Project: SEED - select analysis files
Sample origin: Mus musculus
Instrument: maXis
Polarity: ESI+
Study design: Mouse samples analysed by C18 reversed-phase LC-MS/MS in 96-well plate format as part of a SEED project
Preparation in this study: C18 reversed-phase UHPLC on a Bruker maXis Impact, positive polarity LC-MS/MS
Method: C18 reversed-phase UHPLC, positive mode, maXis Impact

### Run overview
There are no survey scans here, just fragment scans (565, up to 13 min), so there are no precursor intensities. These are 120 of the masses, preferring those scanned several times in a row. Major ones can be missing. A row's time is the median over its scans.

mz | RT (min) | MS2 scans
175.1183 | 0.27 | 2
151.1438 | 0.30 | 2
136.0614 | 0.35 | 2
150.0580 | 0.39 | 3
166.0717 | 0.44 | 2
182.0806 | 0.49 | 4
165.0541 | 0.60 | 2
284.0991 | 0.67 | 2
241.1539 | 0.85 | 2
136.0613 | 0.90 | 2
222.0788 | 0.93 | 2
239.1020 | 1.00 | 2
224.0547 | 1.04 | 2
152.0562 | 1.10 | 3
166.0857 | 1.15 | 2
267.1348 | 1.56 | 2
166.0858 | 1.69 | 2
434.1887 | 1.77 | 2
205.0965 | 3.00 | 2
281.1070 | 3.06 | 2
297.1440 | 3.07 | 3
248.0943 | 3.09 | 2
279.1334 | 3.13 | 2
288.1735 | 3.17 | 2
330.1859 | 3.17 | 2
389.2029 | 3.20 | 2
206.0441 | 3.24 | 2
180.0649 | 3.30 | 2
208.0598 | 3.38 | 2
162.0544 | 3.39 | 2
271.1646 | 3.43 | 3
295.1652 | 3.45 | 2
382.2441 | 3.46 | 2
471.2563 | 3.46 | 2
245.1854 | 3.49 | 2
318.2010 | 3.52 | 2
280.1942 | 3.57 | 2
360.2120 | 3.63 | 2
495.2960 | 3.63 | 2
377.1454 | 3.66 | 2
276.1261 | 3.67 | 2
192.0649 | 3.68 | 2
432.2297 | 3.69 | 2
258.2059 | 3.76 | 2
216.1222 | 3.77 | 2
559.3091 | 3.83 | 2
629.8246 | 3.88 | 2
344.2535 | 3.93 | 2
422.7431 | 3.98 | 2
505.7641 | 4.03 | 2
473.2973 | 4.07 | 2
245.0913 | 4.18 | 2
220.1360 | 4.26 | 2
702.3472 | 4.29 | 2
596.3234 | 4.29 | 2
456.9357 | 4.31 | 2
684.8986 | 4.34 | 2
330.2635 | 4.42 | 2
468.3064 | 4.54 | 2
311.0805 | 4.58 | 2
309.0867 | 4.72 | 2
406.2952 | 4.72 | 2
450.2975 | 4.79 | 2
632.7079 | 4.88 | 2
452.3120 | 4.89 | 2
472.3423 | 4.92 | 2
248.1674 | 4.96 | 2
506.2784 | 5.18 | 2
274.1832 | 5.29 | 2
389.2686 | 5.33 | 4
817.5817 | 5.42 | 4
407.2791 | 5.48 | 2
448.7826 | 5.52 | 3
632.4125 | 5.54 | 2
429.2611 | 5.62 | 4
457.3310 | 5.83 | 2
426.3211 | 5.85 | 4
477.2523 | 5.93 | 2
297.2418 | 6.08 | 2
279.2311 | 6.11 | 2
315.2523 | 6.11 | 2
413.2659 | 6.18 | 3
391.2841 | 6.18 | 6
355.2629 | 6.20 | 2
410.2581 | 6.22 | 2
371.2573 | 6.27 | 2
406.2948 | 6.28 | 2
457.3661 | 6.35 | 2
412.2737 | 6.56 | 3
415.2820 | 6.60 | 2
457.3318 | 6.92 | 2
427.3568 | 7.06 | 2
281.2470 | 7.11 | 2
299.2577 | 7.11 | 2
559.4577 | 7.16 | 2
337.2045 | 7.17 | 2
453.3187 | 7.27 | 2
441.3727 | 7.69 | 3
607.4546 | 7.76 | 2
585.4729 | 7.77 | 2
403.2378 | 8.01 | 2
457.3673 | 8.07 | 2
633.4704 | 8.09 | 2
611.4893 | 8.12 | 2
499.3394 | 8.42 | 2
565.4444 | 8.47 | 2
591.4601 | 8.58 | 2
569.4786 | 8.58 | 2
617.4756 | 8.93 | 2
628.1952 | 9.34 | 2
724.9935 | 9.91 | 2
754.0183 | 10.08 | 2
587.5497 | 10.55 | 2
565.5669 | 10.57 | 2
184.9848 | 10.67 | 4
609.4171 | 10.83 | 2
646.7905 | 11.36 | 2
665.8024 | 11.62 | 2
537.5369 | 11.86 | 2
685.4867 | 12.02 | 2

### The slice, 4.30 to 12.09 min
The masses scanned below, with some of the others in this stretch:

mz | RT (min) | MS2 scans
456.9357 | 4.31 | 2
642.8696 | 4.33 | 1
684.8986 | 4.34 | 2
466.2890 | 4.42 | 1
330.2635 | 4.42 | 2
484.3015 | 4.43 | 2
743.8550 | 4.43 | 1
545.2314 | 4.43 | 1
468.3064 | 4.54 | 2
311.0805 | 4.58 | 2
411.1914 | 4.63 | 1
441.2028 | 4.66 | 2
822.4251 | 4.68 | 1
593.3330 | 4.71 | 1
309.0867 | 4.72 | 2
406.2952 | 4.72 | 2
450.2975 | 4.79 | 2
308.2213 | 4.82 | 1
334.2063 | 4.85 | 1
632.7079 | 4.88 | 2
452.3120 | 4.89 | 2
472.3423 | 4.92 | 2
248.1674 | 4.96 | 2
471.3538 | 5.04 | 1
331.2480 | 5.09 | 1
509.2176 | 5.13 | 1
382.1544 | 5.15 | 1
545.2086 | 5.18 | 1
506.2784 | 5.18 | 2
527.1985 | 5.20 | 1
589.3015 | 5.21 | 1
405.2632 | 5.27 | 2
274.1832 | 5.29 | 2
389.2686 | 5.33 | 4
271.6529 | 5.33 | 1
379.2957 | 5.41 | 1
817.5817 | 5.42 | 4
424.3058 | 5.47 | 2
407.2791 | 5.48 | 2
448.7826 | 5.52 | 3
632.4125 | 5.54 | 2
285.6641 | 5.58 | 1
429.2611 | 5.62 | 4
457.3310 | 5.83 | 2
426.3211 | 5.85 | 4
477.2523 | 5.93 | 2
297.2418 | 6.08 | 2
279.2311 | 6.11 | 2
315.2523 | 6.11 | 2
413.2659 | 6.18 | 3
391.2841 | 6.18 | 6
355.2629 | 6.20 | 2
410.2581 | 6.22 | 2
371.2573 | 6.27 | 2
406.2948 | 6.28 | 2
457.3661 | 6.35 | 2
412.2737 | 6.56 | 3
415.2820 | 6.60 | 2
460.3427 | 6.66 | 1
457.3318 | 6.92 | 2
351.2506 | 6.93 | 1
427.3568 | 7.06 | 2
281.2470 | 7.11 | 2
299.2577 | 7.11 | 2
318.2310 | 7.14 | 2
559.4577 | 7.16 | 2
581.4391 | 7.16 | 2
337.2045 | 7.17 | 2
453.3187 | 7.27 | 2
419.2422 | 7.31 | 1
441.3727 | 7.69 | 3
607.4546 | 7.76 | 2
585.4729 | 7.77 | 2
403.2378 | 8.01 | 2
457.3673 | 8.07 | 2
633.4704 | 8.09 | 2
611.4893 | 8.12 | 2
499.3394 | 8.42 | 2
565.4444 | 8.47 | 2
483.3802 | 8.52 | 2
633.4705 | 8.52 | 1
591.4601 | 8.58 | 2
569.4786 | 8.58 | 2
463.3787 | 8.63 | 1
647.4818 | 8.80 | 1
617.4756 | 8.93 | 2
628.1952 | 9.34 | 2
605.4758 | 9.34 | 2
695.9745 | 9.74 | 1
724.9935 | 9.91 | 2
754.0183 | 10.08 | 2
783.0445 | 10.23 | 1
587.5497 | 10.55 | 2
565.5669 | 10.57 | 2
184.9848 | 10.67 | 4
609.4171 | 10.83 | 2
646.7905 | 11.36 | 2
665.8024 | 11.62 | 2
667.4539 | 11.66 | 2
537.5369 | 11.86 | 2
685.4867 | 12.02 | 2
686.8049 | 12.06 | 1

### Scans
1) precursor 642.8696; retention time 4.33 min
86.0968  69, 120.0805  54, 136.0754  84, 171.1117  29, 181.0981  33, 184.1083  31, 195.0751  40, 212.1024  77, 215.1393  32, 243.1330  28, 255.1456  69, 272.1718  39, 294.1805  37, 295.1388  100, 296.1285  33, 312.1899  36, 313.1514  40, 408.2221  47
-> By mass alone: 136.0754 C8H10NO+, 120.0805 C8H10N+, 86.0968 C5H12N+. Commonly read as 136.0754 (tyrosine immonium), 120.0805 (phenylalanine immonium), 86.0968 (leucine or isoleucine immonium), though other structures fit. No confident formula. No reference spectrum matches.

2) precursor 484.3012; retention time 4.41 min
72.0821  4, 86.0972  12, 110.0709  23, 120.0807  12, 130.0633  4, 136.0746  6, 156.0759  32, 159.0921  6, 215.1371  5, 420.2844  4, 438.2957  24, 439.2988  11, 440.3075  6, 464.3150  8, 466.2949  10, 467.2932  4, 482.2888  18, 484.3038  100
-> Precursor loses CH2O2 to 438.2957, CH2O2 + H2O to 420.2844. By mass alone: 156.0759 C6H10N3O2+, 120.0807 C8H10N+, 110.0709 C5H8N3+. Commonly read as 120.0807 (phenylalanine immonium), 110.0709 (histidine immonium), though other structures fit. No confident formula. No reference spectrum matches.

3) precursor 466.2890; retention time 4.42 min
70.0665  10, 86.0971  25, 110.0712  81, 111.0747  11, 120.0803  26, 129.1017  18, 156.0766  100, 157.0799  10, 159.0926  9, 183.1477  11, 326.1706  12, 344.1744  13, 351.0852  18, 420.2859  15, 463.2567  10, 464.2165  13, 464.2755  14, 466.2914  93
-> By mass alone: 120.0803 C8H10N+, 86.0971 C5H12N+. Commonly read as 120.0803 (phenylalanine immonium), 86.0971 (leucine or isoleucine immonium), though other structures fit. Ranked ion formulas (unconfirmed): C24H40N3O6+, score 0.36. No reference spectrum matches.

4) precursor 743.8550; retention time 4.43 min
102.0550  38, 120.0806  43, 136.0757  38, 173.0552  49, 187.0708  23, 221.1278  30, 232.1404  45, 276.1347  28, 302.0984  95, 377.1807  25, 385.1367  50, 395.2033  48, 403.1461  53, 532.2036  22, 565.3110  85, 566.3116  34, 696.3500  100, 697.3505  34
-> By mass alone: 173.0552 C6H9N2O4+, 136.0757 C8H10NO+, 120.0806 C8H10N+, 102.0550 C4H8NO2+. Commonly read as 136.0757 (tyrosine immonium), 120.0806 (phenylalanine immonium), though other structures fit. No confident formula. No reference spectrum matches.

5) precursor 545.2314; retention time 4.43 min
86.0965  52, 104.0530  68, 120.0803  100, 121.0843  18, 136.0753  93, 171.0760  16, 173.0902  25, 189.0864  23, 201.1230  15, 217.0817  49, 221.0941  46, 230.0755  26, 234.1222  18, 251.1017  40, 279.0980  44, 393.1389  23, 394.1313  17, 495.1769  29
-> By mass alone: 171.0760 C7H11N2O3+, 120.0803 C8H10N+, 86.0965 C5H12N+. Commonly read as 120.0803 (phenylalanine immonium), 86.0965 (leucine or isoleucine immonium), though other structures fit. No confident formula. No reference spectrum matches.

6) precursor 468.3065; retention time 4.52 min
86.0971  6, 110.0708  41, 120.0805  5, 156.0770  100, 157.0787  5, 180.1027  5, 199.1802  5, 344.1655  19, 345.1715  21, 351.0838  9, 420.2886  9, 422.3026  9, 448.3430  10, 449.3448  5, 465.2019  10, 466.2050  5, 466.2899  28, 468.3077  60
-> Best ion formula, uncertain: C24H42N3O6+. This ion alone may not settle the call. Confidence 0.71.
Annotated peaks: m/z 468.3077 C24H42N3O6+ precursor | m/z 422.3026 C23H40N3O4+ (loss of CH2O2) | m/z 199.1802 C11H23N2O+ | m/z 156.0770 C6H10N3O2+ | m/z 120.0805 C8H10N+ | m/z 110.0708 C5H8N3+ | m/z 86.0971 C5H12N+

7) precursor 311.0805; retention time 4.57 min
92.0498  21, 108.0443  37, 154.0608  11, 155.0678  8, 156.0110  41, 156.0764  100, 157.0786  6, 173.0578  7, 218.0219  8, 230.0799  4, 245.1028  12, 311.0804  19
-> [M+H]+ of C12H14N4O4S, probably Sulfadimethoxine, COc1cc(NS(=O)(=O)c2ccc(N)cc2)nc(OC)n1. Confidence 0.79.
Annotated peaks: m/z 311.0804 C12H15N4O4S+ precursor | m/z 245.1028 C12H13N4O2+ (loss of H2O2S) | m/z 218.0219 C6H8N3O4S+ from *S(=O)(=O)Nc1cc(OC)nc(OC)n1 | m/z 156.0764 C6H10N3O2+ from *Nc1cc(OC)nc(OC)n1 | m/z 156.0110 C6H6NO2S+ from *S(=O)(=O)c1ccc(N)cc1 | m/z 154.0608 C6H8N3O2+ from *Nc1cc(OC)nc(OC)n1 | m/z 108.0443 C6H6NO+ | m/z 92.0498 C6H6N+ from *c1ccc(N)cc1
Ranked candidates for C12H14N4O4S [M+H]+: 0.79 Sulfadimethoxine, COc1cc(NS(=O)(=O)c2ccc(N)cc2)nc(OC)n1 | 0.09 sulphamoprine, COc1cc(OC)nc(NS(=O)(=O)c2ccc(N)cc2)n1 | 0.05 Sulfadoxine, COc1ncnc(NS(=O)(=O)c2ccc(N)cc2)c1OC | 0.07 none of these

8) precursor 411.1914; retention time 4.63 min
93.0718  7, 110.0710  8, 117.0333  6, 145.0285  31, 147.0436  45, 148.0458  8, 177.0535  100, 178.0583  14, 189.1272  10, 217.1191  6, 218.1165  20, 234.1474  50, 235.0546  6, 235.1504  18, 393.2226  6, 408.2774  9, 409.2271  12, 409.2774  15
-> Likely formula C23H26N2O5 ([M+H]+, ion C23H27N2O5+). Confidence 0.79.
Annotated peaks: m/z 234.1474 C14H20NO2+ (loss of C9H7NO3) | m/z 218.1165 C13H16NO2+ (loss of C10H11NO3) | m/z 189.1272 C13H17O+ | m/z 177.0535 C10H9O3+ | m/z 147.0436 C9H7O2+ | m/z 145.0285 C9H5O2+ | m/z 117.0333 C8H5O+
Ranked candidates for C23H26N2O5 [M+H]+: 0.51 COc1cc(C=CC(=O)NCCCCNC(=O)C=Cc2ccc(O)cc2)ccc1O | 0.03 Coumaroyl feruloylputrescine, COc1cc(C=CC(=O)N(CCCCN)C(=O)C=Cc2ccc(O)cc2)ccc1O | 0.46 none of these

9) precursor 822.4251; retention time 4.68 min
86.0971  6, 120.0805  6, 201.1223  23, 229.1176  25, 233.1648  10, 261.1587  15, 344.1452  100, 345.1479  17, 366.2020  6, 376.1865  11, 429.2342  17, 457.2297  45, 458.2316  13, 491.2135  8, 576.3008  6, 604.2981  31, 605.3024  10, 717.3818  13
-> Likely formula C38H59N7O13 ([M+H]+, ion C38H60N7O13+). Confidence 0.78.
Annotated peaks: m/z 717.3818 C35H53N6O10+ (loss of C3H7NO3) | m/z 261.1587 C15H21N2O2+ | m/z 233.1648 C14H21N2O+ | m/z 229.1176 C10H17N2O4+ | m/z 201.1223 C9H17N2O3+ | m/z 120.0805 C8H10N+ | m/z 86.0971 C5H12N+

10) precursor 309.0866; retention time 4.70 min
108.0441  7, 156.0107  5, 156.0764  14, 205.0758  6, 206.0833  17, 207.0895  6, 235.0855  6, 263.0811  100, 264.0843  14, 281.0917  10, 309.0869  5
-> [M+H]+ of C17H12N2O4, probably Flazin, O=C(O)c1cc2c([nH]c3ccccc32)c(-c2ccc(CO)o2)n1. Confidence 0.80.
Annotated peaks: m/z 309.0869 C17H13N2O4+ precursor | m/z 281.0917 C16H13N2O3+ (loss of CO) | m/z 263.0811 C16H11N2O2+ (loss of CH2O2) | m/z 235.0855 C15H11N2O+ (loss of C2H2O3) | m/z 206.0833 C14H10N2+• | m/z 205.0758 C14H9N2+ (loss of C3H4O4) | m/z 108.0441 C6H6NO+
Ranked candidates for C17H12N2O4 [M+H]+: 0.80 Flazin, O=C(O)c1cc2c([nH]c3ccccc32)c(-c2ccc(CO)o2)n1 | 0.20 none of these

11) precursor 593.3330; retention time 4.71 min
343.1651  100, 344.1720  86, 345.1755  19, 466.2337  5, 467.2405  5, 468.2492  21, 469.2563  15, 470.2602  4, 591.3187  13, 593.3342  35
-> Likely formula C33H44N4O6 ([M+H]+, ion C33H45N4O6+). Confidence 0.88. Likely class: Tetrapyrroles and derivatives.
Annotated peaks: m/z 593.3342 C33H45N4O6+ precursor | m/z 469.2563 C28H37O6+ (loss of C5H8N4) | m/z 468.2492 C26H34N3O5+ (loss of C7H11NO) | m/z 467.2405 C28H35O6+ (loss of C5H10N4) | m/z 466.2337 C26H32N3O5+ (loss of C7H13NO) | m/z 344.1720 C19H24N2O4+• | m/z 343.1651 C19H23N2O4+
Ranked candidates for C33H44N4O6 [M+H]+: 0.12 CCC1=C(C)C(=O)NC1CC1=NC(=Cc2[nH]c(CC3NC(=O)C(CC)C3C)c(C)c2CCC(=O)O)C(CCC(=O)O)=C1C (in silico) | 0.04 CCC=C(C)C(Cc1[nH]c(C=C2N=C(CC3NC(=O)C(C)=C3CC)C(C)=C2CCC(=O)O)c(CCC(=O)O)c1C)NC=O | 0.84 none of these

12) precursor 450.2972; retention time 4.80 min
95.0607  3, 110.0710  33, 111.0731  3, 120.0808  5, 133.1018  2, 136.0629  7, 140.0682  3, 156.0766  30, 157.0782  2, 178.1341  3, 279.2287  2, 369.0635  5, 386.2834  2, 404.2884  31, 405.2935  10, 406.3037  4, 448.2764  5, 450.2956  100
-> Likely formula C24H39N3O5 ([M+H]+, ion C24H40N3O5+). Confidence 0.78. Likely class: Carboxylic acids and derivatives.
Annotated peaks: m/z 450.2956 C24H40N3O5+ precursor | m/z 406.3037 C23H40N3O3+ (loss of CO2) | m/z 404.2884 C23H38N3O3+ (loss of CH2O2) | m/z 279.2287 C13H31N2O4+ (loss of C11H9NO) | m/z 178.1341 C10H16N3+ | m/z 156.0766 C6H10N3O2+ | m/z 136.0629 C7H8N2O+• | m/z 133.1018 C10H13+ | m/z 120.0808 C8H10N+ | m/z 110.0710 C5H8N3+ | m/z 95.0607 C5H7N2+

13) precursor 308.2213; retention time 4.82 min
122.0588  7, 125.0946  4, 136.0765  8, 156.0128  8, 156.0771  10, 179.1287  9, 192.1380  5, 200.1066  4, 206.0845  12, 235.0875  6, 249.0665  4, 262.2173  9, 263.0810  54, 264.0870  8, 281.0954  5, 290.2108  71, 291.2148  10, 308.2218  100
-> Likely formula C18H29NO3 ([M+H]+, ion C18H30NO3+).

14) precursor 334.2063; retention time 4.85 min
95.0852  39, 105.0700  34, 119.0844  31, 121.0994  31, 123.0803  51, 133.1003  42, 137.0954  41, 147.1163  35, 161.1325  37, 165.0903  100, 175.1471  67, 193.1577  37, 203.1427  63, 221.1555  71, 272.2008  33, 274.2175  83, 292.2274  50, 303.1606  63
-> By mass alone: 161.1325 C12H17+, 133.1003 C10H13+, 123.0803 C8H11O+, 119.0844 C9H11+, 105.0700 C8H9+, 95.0852 C7H11+. No confident formula. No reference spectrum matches.

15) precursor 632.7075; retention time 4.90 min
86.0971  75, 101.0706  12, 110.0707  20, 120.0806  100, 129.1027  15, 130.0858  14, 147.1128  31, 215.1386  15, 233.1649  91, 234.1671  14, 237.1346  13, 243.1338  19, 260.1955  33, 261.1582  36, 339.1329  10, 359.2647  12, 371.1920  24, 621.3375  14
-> By mass alone: 129.1027 C6H13N2O+, 120.0806 C8H10N+, 110.0707 C5H8N3+, 101.0706 C4H9N2O+, 86.0971 C5H12N+. Commonly read as 120.0806 (phenylalanine immonium), 110.0707 (histidine immonium), 86.0971 (leucine or isoleucine immonium), though other structures fit. No confident formula. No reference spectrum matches.

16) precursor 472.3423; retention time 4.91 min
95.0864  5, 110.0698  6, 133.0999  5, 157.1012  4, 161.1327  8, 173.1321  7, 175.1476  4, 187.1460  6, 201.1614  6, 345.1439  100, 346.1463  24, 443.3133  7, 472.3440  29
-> By mass alone: 173.1321 C13H17+, 161.1327 C12H17+. No confident formula. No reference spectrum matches.

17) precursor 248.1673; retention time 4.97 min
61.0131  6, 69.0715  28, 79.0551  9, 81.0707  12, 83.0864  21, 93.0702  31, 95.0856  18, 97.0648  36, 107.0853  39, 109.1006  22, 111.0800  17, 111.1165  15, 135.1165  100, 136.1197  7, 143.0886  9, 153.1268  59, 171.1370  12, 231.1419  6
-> Ranked ion formulas (unconfirmed): C12H26NO2S+, score 0.83. Assuming C12H26NO2S+: peaks explained: 231.1419 C12H23O2S+, 171.1370 C10H19O2+, 153.1268 C10H17O+, 143.0886 C8H15S+, 135.1165 C10H15+, 111.1165 C8H15+, 111.0800 C7H11O+, 109.1006 C8H13+, 107.0853 C8H11+, 97.0648 C6H9O+, 95.0856 C7H11+, 93.0702 C7H9+. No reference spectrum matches.

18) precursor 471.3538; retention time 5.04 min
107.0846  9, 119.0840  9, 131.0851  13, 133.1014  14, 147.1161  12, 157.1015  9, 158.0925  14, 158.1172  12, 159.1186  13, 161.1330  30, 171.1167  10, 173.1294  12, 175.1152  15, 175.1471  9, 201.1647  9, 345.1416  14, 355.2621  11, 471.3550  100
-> Best ion formula, uncertain: C24H47N4O5+. The call may need more than this one scan. Confidence 0.62.
Annotated peaks: m/z 471.3550 C24H47N4O5+ precursor | m/z 355.2621 C22H33N3O+• | m/z 175.1471 C13H19+ | m/z 171.1167 C13H15+ | m/z 161.1330 C12H17+ | m/z 158.1172 C8H16NO2+ | m/z 158.0925 C6H12N3O2+ | m/z 157.1015 C12H13+ | m/z 147.1161 C11H15+ | m/z 133.1014 C10H13+ | m/z 131.0851 C10H11+ | m/z 107.0846 C8H11+

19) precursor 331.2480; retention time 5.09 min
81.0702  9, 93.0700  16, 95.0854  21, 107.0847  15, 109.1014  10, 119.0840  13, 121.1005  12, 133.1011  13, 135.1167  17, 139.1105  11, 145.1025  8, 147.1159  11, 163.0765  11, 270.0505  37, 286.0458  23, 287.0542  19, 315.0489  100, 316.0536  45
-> Best ion formula, uncertain: C18H35O5+.

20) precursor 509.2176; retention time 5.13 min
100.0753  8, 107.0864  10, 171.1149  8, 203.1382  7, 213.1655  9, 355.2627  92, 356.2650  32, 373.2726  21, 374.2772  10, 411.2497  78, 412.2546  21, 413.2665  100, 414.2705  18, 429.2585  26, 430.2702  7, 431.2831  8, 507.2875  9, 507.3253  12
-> Likely formula C24H38O8S ([M+Na]+, ion C24H38NaO8S+). Confidence 0.92. Likely class: Steroids and steroid derivatives. This scan alone may not settle the call.
Annotated peaks: m/z 429.2585 C24H38NaO5+ (loss of SO3) | m/z 413.2665 C24H38NaO4+ (loss of O4S) | m/z 411.2497 C24H36NaO4+ (loss of H2O4S) | m/z 213.1655 C13H25S+
Ranked candidates for C24H38O8S [M+Na]+: 0.12 CC(CCC(=O)O)C1CCC2C3C(O)CC4CC(OS(=O)(=O)O)CCC4(C)C3CC(=O)C12C (in silico) | 0.11 CC(CCC(=O)O)C1CCC2C3C(OS(=O)(=O)O)CC4CC(=O)CCC4(C)C3CC(O)C12C | 0.03 CC(CCC(=O)O)C1CCC2C3C(=O)CC4CC(O)CCC4(C)C3CC(OS(=O)(=O)O)C12C (in silico) | 0.74 none of these

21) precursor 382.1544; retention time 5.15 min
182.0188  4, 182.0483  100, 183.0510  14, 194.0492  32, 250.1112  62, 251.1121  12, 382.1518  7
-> [M+H]+ of C16H23N5O4S, probably CSc1nc(NCC=C(C)C)c2ncn(C3OC(CO)C(O)C3O)c2n1. Confidence 0.74. Likely class: Purine nucleosides.
Annotated peaks: m/z 382.1518 C16H24N5O4S+ precursor | m/z 250.1112 C11H16N5S+ from *n1cnc2c(NCC=C(C)C)nc(SC)nc21 | m/z 194.0492 C7H8N5S+ (loss of C9H16O4) | m/z 182.0188 C6H4N3O4+
Ranked candidates for C16H23N5O4S [M+H]+: 0.74 CSc1nc(NCC=C(C)C)c2ncn(C3OC(CO)C(O)C3O)c2n1 | 0.26 none of these

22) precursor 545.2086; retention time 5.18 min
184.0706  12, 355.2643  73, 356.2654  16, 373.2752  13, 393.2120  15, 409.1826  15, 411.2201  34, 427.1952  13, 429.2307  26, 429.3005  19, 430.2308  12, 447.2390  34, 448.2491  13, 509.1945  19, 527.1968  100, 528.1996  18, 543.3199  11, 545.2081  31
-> Precursor loses H2O to 527.1968. Ranked ion formulas (unconfirmed): C23H37N4O7S2+, score 0.08. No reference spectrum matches.

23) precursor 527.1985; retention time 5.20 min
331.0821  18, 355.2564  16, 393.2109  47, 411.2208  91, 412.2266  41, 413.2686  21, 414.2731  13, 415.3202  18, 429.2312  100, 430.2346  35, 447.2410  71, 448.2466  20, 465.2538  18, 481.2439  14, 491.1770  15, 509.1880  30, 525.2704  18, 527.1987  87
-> Precursor loses H2O to 509.1880, 2 H2O to 491.1770, SO3 to 447.2410. No confident formula. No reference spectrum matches.

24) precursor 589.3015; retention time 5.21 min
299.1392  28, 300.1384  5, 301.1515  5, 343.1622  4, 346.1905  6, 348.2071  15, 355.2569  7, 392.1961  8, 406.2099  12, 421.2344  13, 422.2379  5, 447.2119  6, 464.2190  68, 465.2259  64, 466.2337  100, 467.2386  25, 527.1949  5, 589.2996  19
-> Likely formula C33H40N4O6 ([M+H]+, ion C33H41N4O6+). Confidence 0.85. Likely class: Tetrapyrroles and derivatives.
Annotated peaks: m/z 589.2996 C33H41N4O6+ precursor | m/z 466.2337 C26H32N3O5+ (loss of C7H9NO) | m/z 465.2259 C28H33O6+ (loss of C5H8N4) | m/z 406.2099 C24H28N3O3+ (loss of C9H13NO3) | m/z 392.1961 C23H26N3O3+ (loss of C10H15NO3) | m/z 348.2071 C22H26N3O+ | m/z 346.1905 C22H24N3O+ | m/z 343.1622 C14H23N4O6+ | m/z 300.1384 C21H18NO+ | m/z 299.1392 C17H19N2O3+
Ranked candidates for C33H40N4O6 [M+H]+: 0.13 CC=C1C(=CC2=NC(=Cc3[nH]c(CC4NC(=O)C(CC)=C4C)c(C)c3CCC(=O)O)C(CCC(=O)O)=C2C)NC(=O)C1C (in silico) | 0.87 none of these

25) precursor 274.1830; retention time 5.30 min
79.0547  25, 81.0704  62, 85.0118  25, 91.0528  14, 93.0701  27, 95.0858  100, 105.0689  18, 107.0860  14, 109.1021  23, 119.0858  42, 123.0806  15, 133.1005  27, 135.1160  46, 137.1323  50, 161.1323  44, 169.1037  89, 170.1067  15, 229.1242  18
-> Best ion formula, uncertain: C14H28NO2S+. Confidence 0.76.
Annotated peaks: m/z 229.1242 C12H21O2S+ (loss of C2H7N) | m/z 169.1037 C10H17S+ (loss of C4H11NO2) | m/z 161.1323 C12H17+ | m/z 137.1323 C10H17+ (loss of C4H11NO2S) | m/z 135.1160 C10H15+ | m/z 133.1005 C10H13+ | m/z 123.0806 C8H11O+ | m/z 119.0858 C9H11+ | m/z 107.0860 C8H11+ | m/z 105.0689 C8H9+ | m/z 95.0858 C7H11+ (loss of C7H17NO2S) | m/z 93.0701 C7H9+ | m/z 81.0704 C6H9+ (loss of C8H19NO2S) | m/z 79.0547 C6H7+

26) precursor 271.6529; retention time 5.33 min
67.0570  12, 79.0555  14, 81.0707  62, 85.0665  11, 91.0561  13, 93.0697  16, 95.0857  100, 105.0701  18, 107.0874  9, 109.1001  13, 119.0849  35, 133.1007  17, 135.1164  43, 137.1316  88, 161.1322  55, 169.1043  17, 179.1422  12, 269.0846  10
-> No confident formula. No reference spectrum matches.

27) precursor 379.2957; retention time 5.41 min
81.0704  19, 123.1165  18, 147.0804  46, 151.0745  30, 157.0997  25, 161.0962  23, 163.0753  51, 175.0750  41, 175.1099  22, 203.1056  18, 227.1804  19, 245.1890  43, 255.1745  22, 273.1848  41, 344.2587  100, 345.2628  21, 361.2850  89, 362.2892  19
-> Best ion formula, uncertain: C22H39N2O3+. Confidence 0.54.
Annotated peaks: m/z 361.2850 C22H37N2O2+ (loss of H2O) | m/z 344.2587 C22H34NO2+ (loss of H2O + NH3) | m/z 245.1890 C17H25O+ (loss of C5H14N2O2) | m/z 203.1056 C13H15O2+ | m/z 175.0750 C11H11O2+ | m/z 163.0753 C10H11O2+ | m/z 161.0962 C11H13O+ | m/z 151.0745 C9H11O2+ | m/z 147.0804 C10H11O+ | m/z 123.1165 C9H15+ | m/z 81.0704 C6H9+

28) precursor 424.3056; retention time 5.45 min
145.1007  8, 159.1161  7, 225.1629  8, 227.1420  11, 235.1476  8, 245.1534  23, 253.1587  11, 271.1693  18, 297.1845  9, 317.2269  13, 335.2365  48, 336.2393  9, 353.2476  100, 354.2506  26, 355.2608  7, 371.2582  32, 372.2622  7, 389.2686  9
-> [M+NH4]+ of C24H38O5; best candidate, uncertain: 7-Ketodeoxycholic acid, CC(CCC(=O)O)C1CCC2C3C(=O)CC4CC(O)CCC4(C)C3CC(O)C12C. Confidence 0.66. Likely class: Steroids and steroid derivatives.
Annotated peaks: m/z 389.2686 C24H37O4+ (loss of H2O + NH3) | m/z 371.2582 C24H35O3+ (loss of 2 H2O + NH3) | m/z 353.2476 C24H33O2+ | m/z 335.2365 C24H31O+ | m/z 227.1420 C16H19O+ | m/z 225.1629 C17H21+ | m/z 159.1161 C12H15+ | m/z 145.1007 C11H13+
Ranked candidates for C24H38O5 [M+NH4]+: 0.66 7-Ketodeoxycholic acid, CC(CCC(=O)O)C1CCC2C3C(=O)CC4CC(O)CCC4(C)C3CC(O)C12C | 0.34 none of these

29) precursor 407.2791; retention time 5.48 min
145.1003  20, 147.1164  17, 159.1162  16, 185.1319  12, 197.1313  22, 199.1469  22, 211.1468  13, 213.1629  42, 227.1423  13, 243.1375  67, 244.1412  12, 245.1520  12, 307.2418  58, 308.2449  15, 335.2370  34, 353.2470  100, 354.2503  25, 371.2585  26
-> Appears at about the same time as scan 28, and together they fit one molecule, C24H38O5, as [M+NH4]+ there and [M+H]+ here. Without that clue: [M+H]+, C24H38O5, CC(CCC(=O)O)C1CCC2C3C(O)CC4CC(O)CCC4(C)C3CC(=O)C12C, 3-alpha-7-beta-12-keto [level 2]. Class: Lipids and lipid-like molecules / Steroids and steroid derivatives.
Annotated peaks: m/z 371.2585 C24H35O3+ (loss of 2 H2O) | m/z 353.2470 C24H33O2+ (loss of 3 H2O) | m/z 335.2370 C24H31O+ | m/z 307.2418 C23H31+ | m/z 245.1520 C16H21O2+ (loss of C8H18O3) | m/z 213.1629 C16H21+ (loss of C8H18O5) | m/z 211.1468 C16H19+ | m/z 199.1469 C15H19+ | m/z 197.1313 C15H17+ | m/z 185.1319 C14H17+ | m/z 159.1162 C12H15+ | m/z 147.1164 C11H15+ | m/z 145.1003 C11H13+

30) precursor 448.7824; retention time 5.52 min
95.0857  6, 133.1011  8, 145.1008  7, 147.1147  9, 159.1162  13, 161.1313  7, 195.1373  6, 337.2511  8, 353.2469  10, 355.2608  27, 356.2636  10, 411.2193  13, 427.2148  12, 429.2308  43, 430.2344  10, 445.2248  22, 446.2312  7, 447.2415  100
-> By mass alone: 161.1313 C12H17+, 159.1162 C12H15+, 145.1008 C11H13+, 133.1011 C10H13+, 95.0857 C7H11+. No confident formula. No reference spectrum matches.

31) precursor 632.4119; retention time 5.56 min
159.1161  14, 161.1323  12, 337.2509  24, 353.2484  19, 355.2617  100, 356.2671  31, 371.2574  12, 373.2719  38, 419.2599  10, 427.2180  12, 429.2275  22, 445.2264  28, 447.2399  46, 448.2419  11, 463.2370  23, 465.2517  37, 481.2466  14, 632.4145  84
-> By mass alone: 161.1323 C12H17+, 159.1161 C12H15+. No confident formula. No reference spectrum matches.

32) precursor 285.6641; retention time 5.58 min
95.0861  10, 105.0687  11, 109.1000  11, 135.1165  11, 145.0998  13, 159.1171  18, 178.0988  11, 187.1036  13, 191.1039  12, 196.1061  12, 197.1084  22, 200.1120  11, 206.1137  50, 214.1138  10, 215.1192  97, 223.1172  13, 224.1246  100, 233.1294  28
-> No confident formula. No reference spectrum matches.

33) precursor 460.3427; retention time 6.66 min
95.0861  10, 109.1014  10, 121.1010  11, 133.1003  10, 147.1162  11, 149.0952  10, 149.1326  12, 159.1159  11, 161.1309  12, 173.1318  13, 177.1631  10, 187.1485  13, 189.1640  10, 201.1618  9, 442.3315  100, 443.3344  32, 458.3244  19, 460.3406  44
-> Best ion formula, uncertain: C28H46NO4+. Confidence 0.75.
Annotated peaks: m/z 460.3406 C28H46NO4+ precursor | m/z 442.3315 C28H44NO3+ (loss of H2O) | m/z 189.1640 C14H21+ | m/z 187.1485 C14H19+ | m/z 177.1631 C13H21+ | m/z 173.1318 C13H17+ | m/z 159.1159 C12H15+ | m/z 149.1326 C11H17+ | m/z 149.0952 C10H13O+ | m/z 147.1162 C11H15+ | m/z 133.1003 C10H13+ | m/z 121.1010 C9H13+ | m/z 109.1014 C8H13+ | m/z 95.0861 C7H11+

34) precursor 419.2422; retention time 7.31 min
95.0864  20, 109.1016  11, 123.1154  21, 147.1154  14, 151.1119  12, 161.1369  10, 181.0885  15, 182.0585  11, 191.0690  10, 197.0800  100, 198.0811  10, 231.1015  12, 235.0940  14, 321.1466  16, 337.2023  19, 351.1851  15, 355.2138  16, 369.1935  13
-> Best ion formula, uncertain: C24H35O6+.

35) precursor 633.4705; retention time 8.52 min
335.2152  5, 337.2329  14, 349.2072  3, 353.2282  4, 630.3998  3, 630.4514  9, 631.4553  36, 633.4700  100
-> Likely formula C36H66O7 ([M+Na]+, ion C36H66NaO7+).

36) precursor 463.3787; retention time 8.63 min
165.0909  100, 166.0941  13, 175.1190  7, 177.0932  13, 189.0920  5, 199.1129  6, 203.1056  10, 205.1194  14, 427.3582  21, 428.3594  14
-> Precursor loses 2 H2O to 427.3582. Ranked ion formulas (unconfirmed): C29H51O4+, score 0.52. If right, neutral C29H50O4, [M+H]+. Assuming C29H51O4+: fragment formulas: 427.3582 C29H47O2+, 203.1056 C13H15O2+, 165.0909 C10H13O2+. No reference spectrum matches.

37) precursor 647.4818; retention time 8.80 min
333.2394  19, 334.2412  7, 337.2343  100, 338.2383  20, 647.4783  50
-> Ranked ion formulas (unconfirmed): C34H67N2O9+, score 0.11. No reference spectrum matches.

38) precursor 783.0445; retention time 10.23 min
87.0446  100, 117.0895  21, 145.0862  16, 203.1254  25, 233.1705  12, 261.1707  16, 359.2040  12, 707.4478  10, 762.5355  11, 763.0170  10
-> By mass alone: 145.0862 C7H13O3+, 87.0446 C4H7O2+. No confident formula. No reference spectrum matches.

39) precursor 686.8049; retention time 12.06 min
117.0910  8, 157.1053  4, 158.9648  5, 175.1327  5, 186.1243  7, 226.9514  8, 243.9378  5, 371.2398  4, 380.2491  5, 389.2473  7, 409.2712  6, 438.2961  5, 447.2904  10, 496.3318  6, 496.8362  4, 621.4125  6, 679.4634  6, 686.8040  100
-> By mass alone: 117.0910 C6H13O2+. No confident formula. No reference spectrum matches.

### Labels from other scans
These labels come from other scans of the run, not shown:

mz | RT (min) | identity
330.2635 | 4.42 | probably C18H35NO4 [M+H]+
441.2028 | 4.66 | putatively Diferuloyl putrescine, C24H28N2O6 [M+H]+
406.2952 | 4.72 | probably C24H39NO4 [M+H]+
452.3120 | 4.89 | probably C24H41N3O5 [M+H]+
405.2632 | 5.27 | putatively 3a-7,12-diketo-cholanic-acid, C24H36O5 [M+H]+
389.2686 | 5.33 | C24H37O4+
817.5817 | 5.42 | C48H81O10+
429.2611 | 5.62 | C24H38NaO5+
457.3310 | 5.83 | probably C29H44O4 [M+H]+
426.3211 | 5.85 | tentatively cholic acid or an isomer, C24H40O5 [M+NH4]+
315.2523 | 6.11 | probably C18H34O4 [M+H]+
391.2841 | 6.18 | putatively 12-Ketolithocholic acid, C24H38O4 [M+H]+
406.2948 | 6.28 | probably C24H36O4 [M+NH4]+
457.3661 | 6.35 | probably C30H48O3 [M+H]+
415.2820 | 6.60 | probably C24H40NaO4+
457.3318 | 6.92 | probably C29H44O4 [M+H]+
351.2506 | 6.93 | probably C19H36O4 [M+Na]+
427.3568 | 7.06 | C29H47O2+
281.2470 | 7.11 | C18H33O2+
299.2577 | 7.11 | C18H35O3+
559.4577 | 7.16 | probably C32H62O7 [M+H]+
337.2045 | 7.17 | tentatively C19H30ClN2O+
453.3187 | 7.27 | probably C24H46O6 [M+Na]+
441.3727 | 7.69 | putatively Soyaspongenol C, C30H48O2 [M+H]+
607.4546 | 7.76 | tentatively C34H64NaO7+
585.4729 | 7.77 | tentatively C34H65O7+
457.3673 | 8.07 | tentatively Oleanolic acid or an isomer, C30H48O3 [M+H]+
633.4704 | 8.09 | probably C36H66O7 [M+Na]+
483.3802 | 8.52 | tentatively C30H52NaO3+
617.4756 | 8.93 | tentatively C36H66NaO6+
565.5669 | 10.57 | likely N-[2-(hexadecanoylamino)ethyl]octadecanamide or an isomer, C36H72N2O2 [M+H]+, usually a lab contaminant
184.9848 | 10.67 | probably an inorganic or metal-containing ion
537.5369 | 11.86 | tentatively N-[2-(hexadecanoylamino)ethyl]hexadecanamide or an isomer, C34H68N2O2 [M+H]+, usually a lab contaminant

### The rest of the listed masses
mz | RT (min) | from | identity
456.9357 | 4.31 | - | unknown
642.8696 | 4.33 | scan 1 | unknown
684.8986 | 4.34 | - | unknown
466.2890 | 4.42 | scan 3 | unknown
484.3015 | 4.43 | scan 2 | unknown
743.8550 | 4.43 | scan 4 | unknown
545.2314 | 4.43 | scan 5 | unknown
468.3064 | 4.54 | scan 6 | tentatively C24H42N3O6+
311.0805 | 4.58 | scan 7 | likely Sulfadimethoxine, C12H14N4O4S [M+H]+, often an added standard
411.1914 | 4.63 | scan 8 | probably C23H26N2O5 [M+H]+
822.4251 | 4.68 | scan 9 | probably C38H59N7O13 [M+H]+
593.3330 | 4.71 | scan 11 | probably C33H44N4O6 [M+H]+
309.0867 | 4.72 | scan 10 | likely Flazin, C17H12N2O4 [M+H]+
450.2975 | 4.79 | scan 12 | probably C24H39N3O5 [M+H]+
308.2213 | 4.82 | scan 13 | probably C18H29NO3 [M+H]+
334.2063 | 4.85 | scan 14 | unknown
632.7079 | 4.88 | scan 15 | unknown
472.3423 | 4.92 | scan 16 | unknown
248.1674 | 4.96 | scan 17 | unknown
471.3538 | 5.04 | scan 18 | tentatively C24H47N4O5+
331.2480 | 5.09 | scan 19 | tentatively C18H35O5+
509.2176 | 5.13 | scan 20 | probably C24H38O8S [M+Na]+
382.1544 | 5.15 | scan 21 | likely CSc1nc(NCC=C(C)C)c2ncn(C3OC(CO)C(O)C3O)c2n1, C16H23N5O4S [M+H]+
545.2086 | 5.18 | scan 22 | unknown
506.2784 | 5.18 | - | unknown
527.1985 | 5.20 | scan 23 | unknown
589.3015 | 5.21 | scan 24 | probably C33H40N4O6 [M+H]+
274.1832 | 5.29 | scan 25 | tentatively C14H28NO2S+
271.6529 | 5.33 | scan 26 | unknown
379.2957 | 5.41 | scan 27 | tentatively C22H39N2O3+
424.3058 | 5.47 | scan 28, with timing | tentatively 7-Ketodeoxycholic acid, C24H38O5 [M+NH4]+, though it may just be [M+NH4]+ of the molecule that gives 407.2791 (putatively 3-alpha-7-beta-12-keto)
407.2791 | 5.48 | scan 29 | putatively 3-alpha-7-beta-12-keto, C24H38O5 [M+H]+
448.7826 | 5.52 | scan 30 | unknown
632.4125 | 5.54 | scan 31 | unknown
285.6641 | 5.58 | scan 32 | unknown
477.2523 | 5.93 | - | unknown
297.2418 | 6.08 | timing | probably [M+H-H2O]+ of the molecule that gives 315.2523 (C18H34O4)
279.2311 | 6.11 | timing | probably [M+H-2H2O]+ of the molecule that gives 315.2523 (C18H34O4)
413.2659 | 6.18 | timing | probably [M+Na]+ of the molecule that gives 391.2841 (putatively 12-Ketolithocholic acid)
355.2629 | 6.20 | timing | probably [M+H-2H2O]+ of the molecule that gives 391.2841 (putatively 12-Ketolithocholic acid)
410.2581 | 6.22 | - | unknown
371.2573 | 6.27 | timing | probably [M+H-H2O]+ of the molecule that gives 406.2948 (C24H36O4)
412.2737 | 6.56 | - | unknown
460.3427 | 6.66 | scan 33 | tentatively C28H46NO4+
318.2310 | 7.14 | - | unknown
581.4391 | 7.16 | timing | probably [M+Na]+ of the molecule that gives 559.4577 (C32H62O7)
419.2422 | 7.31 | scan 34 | tentatively C24H35O6+
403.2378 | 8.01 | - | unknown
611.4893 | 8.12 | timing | probably [M+H]+ of the molecule that gives 633.4704 (C36H66O7)
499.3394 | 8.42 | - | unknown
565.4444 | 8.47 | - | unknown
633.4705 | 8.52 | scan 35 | probably C36H66O7 [M+Na]+
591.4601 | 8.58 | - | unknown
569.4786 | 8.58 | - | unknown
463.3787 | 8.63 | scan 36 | unknown
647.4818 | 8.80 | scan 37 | unknown
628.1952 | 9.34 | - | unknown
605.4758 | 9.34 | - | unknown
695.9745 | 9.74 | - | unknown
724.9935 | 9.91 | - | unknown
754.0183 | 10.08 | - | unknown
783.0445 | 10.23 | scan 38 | unknown
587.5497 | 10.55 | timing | probably [M+Na]+ of the molecule that gives 565.5669 (likely N-[2-(hexadecanoylamino)ethyl]octadecanamide or an isomer), usually a lab contaminant
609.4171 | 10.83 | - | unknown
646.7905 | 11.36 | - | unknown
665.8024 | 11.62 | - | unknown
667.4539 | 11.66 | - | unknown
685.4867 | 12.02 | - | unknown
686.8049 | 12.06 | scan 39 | unknown

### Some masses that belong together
- At 6.11 min, 3 masses probably come from one molecule, C18H34O4: 315.2523 [M+H]+, 297.2418 [M+H-H2O]+ and 279.2311 [M+H-2H2O]+.
- At 6.18 min, 3 masses probably come from one molecule, putatively 12-Ketolithocholic acid (C24H38O4): 391.2841 [M+H]+, 413.2659 [M+Na]+ and 355.2629 [M+H-2H2O]+.
- At 6.28 min, 2 masses probably come from one molecule, C24H36O4: 406.2948 [M+NH4]+ and 371.2573 [M+H-H2O]+.
- At 7.16 min, 2 masses probably come from one molecule, C32H62O7: 559.4577 [M+H]+ and 581.4391 [M+Na]+.
- At 8.09 min, 2 masses probably come from one molecule, C36H66O7: 633.4704 [M+Na]+ and 611.4893 [M+H]+.
- At 10.57 min, 2 masses probably come from one molecule, likely N-[2-(hexadecanoylamino)ethyl]octadecanamide or an isomer (C36H72N2O2), usually a lab contaminant: 565.5669 [M+H]+ and 587.5497 [M+Na]+.